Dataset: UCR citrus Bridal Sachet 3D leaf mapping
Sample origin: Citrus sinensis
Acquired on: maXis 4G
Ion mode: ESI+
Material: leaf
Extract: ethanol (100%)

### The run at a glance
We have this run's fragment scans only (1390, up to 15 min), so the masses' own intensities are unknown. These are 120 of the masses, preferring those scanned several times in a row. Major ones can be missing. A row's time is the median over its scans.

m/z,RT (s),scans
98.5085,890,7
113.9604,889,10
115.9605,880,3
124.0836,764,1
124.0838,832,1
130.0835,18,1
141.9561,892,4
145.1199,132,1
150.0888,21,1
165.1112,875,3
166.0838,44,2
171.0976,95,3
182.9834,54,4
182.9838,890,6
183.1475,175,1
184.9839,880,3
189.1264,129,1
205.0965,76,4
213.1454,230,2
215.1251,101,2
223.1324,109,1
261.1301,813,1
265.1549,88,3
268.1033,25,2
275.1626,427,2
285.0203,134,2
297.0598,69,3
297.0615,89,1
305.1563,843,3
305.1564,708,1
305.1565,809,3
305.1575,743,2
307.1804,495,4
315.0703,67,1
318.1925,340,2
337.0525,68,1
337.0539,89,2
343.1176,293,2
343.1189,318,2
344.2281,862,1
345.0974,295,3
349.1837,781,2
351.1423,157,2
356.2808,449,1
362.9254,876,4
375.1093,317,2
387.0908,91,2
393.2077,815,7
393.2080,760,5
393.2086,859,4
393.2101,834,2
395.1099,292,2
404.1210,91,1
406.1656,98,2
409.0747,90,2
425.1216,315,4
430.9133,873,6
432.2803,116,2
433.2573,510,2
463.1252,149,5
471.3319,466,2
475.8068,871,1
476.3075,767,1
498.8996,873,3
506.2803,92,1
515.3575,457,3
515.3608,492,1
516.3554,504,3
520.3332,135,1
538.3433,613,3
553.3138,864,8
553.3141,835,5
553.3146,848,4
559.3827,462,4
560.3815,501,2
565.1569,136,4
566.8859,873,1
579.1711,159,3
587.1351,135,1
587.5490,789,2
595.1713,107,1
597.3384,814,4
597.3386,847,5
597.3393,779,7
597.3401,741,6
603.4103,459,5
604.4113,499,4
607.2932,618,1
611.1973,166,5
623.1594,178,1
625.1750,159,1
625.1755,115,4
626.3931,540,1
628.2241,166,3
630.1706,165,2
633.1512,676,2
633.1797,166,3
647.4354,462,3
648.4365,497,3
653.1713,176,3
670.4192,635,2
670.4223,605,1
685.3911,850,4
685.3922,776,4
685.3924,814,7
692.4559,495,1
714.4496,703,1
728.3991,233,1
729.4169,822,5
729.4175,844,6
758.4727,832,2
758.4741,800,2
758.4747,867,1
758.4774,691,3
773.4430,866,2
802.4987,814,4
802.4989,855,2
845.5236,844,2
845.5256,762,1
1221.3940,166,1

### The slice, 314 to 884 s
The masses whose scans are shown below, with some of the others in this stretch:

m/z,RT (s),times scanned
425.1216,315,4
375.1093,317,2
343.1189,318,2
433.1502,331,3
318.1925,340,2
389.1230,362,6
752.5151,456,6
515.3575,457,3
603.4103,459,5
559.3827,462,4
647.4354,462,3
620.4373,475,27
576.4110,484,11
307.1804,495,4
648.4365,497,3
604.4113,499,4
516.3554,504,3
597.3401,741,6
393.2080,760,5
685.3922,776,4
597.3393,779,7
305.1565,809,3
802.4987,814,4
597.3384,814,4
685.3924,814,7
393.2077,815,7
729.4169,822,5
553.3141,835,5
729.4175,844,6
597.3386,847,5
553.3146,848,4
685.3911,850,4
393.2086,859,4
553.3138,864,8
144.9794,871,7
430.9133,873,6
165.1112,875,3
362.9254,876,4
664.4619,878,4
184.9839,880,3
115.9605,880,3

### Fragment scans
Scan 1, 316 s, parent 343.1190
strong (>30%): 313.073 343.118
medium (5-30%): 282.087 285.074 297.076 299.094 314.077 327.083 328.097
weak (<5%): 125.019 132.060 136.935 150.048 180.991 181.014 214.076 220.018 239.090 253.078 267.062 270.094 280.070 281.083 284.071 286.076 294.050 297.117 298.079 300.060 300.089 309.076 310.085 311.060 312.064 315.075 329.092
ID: Ion formula C19H19O6+; adduct and structure open. This scan alone may not settle the call.

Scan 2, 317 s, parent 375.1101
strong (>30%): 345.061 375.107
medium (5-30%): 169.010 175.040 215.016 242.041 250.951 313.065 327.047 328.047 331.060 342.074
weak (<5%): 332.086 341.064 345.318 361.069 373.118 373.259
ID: Best ion formula, uncertain: C19H19O8+. Confidence 0.79. Likely class: Flavonoids.
Peak formulas, by exact mass:
  m/z 375.107 precursor
  m/z 345.061 C17H13O8+
  m/z 341.064 C18H13O7+
  m/z 327.047 C17H11O7+
  m/z 215.016 C8H7O7+

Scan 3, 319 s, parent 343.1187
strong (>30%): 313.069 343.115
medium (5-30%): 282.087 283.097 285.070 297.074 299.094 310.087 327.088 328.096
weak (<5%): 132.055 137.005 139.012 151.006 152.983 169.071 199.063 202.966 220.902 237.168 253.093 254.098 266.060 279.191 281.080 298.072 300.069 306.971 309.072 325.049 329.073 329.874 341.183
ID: C19H19O6+; most likely C19H18O6 as [M+H]+. No structure assigned. This scan alone may not settle the call. Confidence 0.88.
Peak formulas, by exact mass:
  m/z 343.115 precursor
  m/z 327.088 C18H15O6+
  m/z 313.069 C17H13O6+
  m/z 297.074 C17H13O5+
  m/z 283.097 C17H15O4+
  m/z 281.080 C17H13O4+

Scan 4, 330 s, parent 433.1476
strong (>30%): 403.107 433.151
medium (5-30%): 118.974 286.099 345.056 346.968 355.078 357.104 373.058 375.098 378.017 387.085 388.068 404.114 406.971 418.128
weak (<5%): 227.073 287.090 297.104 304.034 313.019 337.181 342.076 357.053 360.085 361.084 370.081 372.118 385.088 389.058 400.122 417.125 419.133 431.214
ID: C22H25O9+; most likely C22H24O9 as [M+H]+. No structure assigned.

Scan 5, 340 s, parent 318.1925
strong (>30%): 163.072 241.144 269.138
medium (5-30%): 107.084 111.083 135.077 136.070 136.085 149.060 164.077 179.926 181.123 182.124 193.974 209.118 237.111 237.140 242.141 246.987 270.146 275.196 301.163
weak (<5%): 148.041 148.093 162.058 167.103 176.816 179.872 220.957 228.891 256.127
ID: C15H28NO6+; most likely C15H24O6 as [M+NH4]+. No structure assigned. Confidence 0.92.
Peak formulas, by exact mass:
  m/z 301.163 C15H25O6+
  m/z 269.138 C14H21O5+
  m/z 241.144 C13H21O4+
  m/z 237.111 C13H17O4+
  m/z 209.118 C12H17O3+
  m/z 181.123 C11H17O2+
  m/z 149.060 C9H9O2+
  m/z 107.084 C8H11+

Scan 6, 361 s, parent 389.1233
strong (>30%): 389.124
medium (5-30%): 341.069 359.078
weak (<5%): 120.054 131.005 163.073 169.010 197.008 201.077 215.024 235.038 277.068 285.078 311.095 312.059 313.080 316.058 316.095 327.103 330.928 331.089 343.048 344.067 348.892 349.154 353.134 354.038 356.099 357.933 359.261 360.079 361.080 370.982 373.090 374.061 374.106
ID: C20H21O8+; most likely C20H20O8 as [M+H]+. No structure assigned. Confidence 0.98. Likely class: Flavonoids.
Peak formulas, by exact mass:
  m/z 389.124 precursor
  m/z 373.090 C19H17O8+
  m/z 359.078 C18H15O8+
  m/z 277.068 C14H13O6+
  m/z 201.077 C9H13O5+
  m/z 197.008 C8H5O6+
  m/z 163.073 C10H11O2+
Chance of each structure for C20H20O8 [M+H]+:
  5-Demethylnobiletin, COc1ccc(-c2cc(=O)c3c(O)c(OC)c(OC)c(OC)c3o2)cc1OC: 0.09
  UNII-8YB4C23QVN, COc1ccc(-c2cc(=O)c3c(OC)c(OC)c(O)c(OC)c3o2)cc1OC: 0.05
  4'-hydroxy-3',5,6,7,8-pentamethoxyflavone, COc1cc(-c2cc(=O)c3c(OC)c(OC)c(OC)c(OC)c3o2)ccc1O: 0.03
  none of these: 0.83

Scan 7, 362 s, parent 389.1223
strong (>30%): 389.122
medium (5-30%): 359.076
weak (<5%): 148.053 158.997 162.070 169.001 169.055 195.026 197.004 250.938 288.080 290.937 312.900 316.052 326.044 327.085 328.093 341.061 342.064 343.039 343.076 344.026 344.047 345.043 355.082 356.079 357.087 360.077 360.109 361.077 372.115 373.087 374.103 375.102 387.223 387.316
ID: C20H21O8+; most likely C20H20O8 as [M+H]+. No structure assigned. Confidence 0.89. Likely class: Flavonoids. This scan alone may not settle the call.
Peak formulas, by exact mass:
  m/z 389.122 precursor
  m/z 373.087 C19H17O8+
  m/z 359.076 C18H15O8+
  m/z 355.082 C19H15O7+
  m/z 341.061 C18H13O7+
Chance of each structure for C20H20O8 [M+H]+:
  5-Demethylnobiletin, COc1ccc(-c2cc(=O)c3c(O)c(OC)c(OC)c(OC)c3o2)cc1OC: 0.10
  UNII-8YB4C23QVN, COc1ccc(-c2cc(=O)c3c(OC)c(OC)c(O)c(OC)c3o2)cc1OC: 0.04
  4'-hydroxy-3',5,6,7,8-pentamethoxyflavone, COc1cc(-c2cc(=O)c3c(OC)c(OC)c(OC)c(OC)c3o2)ccc1O: 0.03
  none of these: 0.83

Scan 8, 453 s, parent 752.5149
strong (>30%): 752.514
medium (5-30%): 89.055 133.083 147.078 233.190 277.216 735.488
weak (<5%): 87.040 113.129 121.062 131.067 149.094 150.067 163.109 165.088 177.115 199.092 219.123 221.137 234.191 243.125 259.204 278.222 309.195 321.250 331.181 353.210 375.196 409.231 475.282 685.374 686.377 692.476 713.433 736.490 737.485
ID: Ion formula C38H74NO13+; adduct and structure open. Confidence 0.99.
Peak formulas, by exact mass:
  m/z 752.514 precursor
  m/z 735.488 C38H71O13+
  m/z 353.210 C23H29O3+
  m/z 277.216 C18H29O2+
  m/z 259.204 C18H27O+
  m/z 221.137 C10H21O5+
  m/z 219.123 C10H19O5+

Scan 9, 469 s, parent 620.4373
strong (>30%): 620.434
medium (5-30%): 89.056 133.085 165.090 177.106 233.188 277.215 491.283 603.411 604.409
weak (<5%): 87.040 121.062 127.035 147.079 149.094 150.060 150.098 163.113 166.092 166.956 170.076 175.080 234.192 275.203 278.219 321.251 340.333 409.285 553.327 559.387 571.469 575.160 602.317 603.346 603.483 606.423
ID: Ion formula C32H62NO10+; adduct and structure open. Confidence 0.99. Likely class: Benzene and substituted derivatives.
Peak formulas, by exact mass:
  m/z 620.434 precursor
  m/z 606.423 C31H60NO10+
  m/z 604.409 C31H58NO10+
  m/z 603.411 C32H59O10+
  m/z 559.387 C30H55O9+
  m/z 491.283 C24H43O10+
  m/z 277.215 C18H29O2+
  m/z 147.079 C10H11O+

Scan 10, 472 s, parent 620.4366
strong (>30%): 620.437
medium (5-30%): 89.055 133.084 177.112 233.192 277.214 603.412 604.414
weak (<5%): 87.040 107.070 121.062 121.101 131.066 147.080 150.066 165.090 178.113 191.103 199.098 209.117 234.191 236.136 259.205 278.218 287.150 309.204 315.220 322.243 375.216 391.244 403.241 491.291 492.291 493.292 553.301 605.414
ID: C32H62NO10+; most likely C32H58O10 as [M+NH4]+. No structure assigned. Confidence 0.94.
Peak formulas, by exact mass:
  m/z 620.437 precursor
  m/z 603.412 C32H59O10+
  m/z 309.204 C18H29O4+
  m/z 287.150 C14H23O6+
  m/z 277.214 C18H29O2+
  m/z 259.205 C18H27O+
  m/z 209.117 C12H17O3+
  m/z 147.080 C10H11O+
  m/z 121.101 C9H13+
  m/z 107.070 C4H11O3+
Chance of each structure for C32H58O10 [M+NH4]+:
  CCCCCCCCc1ccc(OCCOCCOCCOCCOCCOCCOCCOCCOCCO)cc1: 0.09
  Igepal CA, CC(C)(C)CC(C)(C)c1ccc(OCCOCCOCCOCCOCCOCCOCCOCCOCCO)cc1: 0.09
  none of these: 0.82

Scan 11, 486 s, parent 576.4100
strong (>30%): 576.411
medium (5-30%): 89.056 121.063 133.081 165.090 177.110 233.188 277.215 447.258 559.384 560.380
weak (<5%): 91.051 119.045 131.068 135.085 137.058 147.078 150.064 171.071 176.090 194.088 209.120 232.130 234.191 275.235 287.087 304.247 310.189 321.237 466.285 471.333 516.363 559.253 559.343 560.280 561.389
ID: Ion formula C30H58NO9+; adduct and structure open. Confidence 0.99.
Peak formulas, by exact mass:
  m/z 576.411 precursor
  m/z 560.380 C29H54NO9+
  m/z 559.384 C30H55O9+
  m/z 447.258 C22H39O9+
  m/z 304.247 C16H34NO4+
  m/z 277.215 C18H29O2+
  m/z 275.235 C19H31O+
  m/z 176.090 C7H14NO4+
  m/z 137.058 C8H9O2+

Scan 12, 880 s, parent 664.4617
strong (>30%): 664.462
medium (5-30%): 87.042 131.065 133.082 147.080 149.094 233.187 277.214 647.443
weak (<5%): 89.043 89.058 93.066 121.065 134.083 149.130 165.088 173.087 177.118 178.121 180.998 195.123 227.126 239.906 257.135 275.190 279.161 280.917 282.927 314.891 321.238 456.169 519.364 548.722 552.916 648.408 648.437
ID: Best ion formula, uncertain: C34H66NO11+. This scan alone may not settle the call.

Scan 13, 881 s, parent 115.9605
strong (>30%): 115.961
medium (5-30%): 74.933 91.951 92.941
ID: Likely inorganic or metal-containing ion. This scan alone may not settle the call. Confidence 0.78.

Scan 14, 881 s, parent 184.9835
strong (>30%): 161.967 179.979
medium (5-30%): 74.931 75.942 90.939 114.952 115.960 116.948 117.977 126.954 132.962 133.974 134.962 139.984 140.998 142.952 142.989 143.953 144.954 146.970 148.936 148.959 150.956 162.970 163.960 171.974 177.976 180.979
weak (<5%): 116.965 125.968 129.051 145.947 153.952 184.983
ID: Likely inorganic or metal-containing ion. Confidence 0.80.

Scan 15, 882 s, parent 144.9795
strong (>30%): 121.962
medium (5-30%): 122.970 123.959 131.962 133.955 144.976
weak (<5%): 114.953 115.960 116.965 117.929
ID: Likely inorganic or metal-containing ion. This scan alone may not settle the call. Confidence 0.76.

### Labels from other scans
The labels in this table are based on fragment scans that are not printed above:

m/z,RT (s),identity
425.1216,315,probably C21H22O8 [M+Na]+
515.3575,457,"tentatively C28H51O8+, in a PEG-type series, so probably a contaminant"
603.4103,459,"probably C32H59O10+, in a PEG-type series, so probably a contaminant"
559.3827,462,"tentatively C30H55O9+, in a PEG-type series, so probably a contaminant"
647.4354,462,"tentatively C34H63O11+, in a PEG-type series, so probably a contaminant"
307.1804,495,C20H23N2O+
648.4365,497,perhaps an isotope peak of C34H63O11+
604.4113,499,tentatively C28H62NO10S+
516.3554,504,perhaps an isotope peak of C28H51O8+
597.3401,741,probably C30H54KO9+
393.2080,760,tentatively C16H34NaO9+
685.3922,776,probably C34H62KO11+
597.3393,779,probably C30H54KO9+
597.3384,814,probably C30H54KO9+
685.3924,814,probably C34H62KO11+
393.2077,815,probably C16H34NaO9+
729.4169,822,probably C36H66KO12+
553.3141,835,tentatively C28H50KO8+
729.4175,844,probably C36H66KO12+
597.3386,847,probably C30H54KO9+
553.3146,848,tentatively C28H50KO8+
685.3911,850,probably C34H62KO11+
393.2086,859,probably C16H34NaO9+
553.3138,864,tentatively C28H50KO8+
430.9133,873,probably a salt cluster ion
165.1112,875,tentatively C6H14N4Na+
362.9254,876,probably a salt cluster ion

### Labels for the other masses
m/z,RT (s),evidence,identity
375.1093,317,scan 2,tentatively C19H19O8+
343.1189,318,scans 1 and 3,probably C19H18O6 [M+H]+
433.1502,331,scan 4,probably C22H24O9 [M+H]+
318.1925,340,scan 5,probably C15H24O6 [M+NH4]+
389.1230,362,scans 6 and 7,probably C20H20O8 [M+H]+
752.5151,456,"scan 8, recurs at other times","C38H74NO13+ (perhaps background, or a peak's tail)"
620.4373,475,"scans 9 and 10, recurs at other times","probably C32H58O10 [M+NH4]+ (perhaps background, or a peak's tail)"
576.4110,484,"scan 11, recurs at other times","C30H58NO9+ (perhaps background, or a peak's tail)"
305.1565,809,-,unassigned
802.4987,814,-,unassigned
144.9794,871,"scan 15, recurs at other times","probably an inorganic or metal-containing ion (perhaps background, or a peak's tail)"
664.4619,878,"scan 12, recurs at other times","tentatively C34H66NO11+ (perhaps background, or a peak's tail)"
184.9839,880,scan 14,probably an inorganic or metal-containing ion
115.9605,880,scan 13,probably an inorganic or metal-containing ion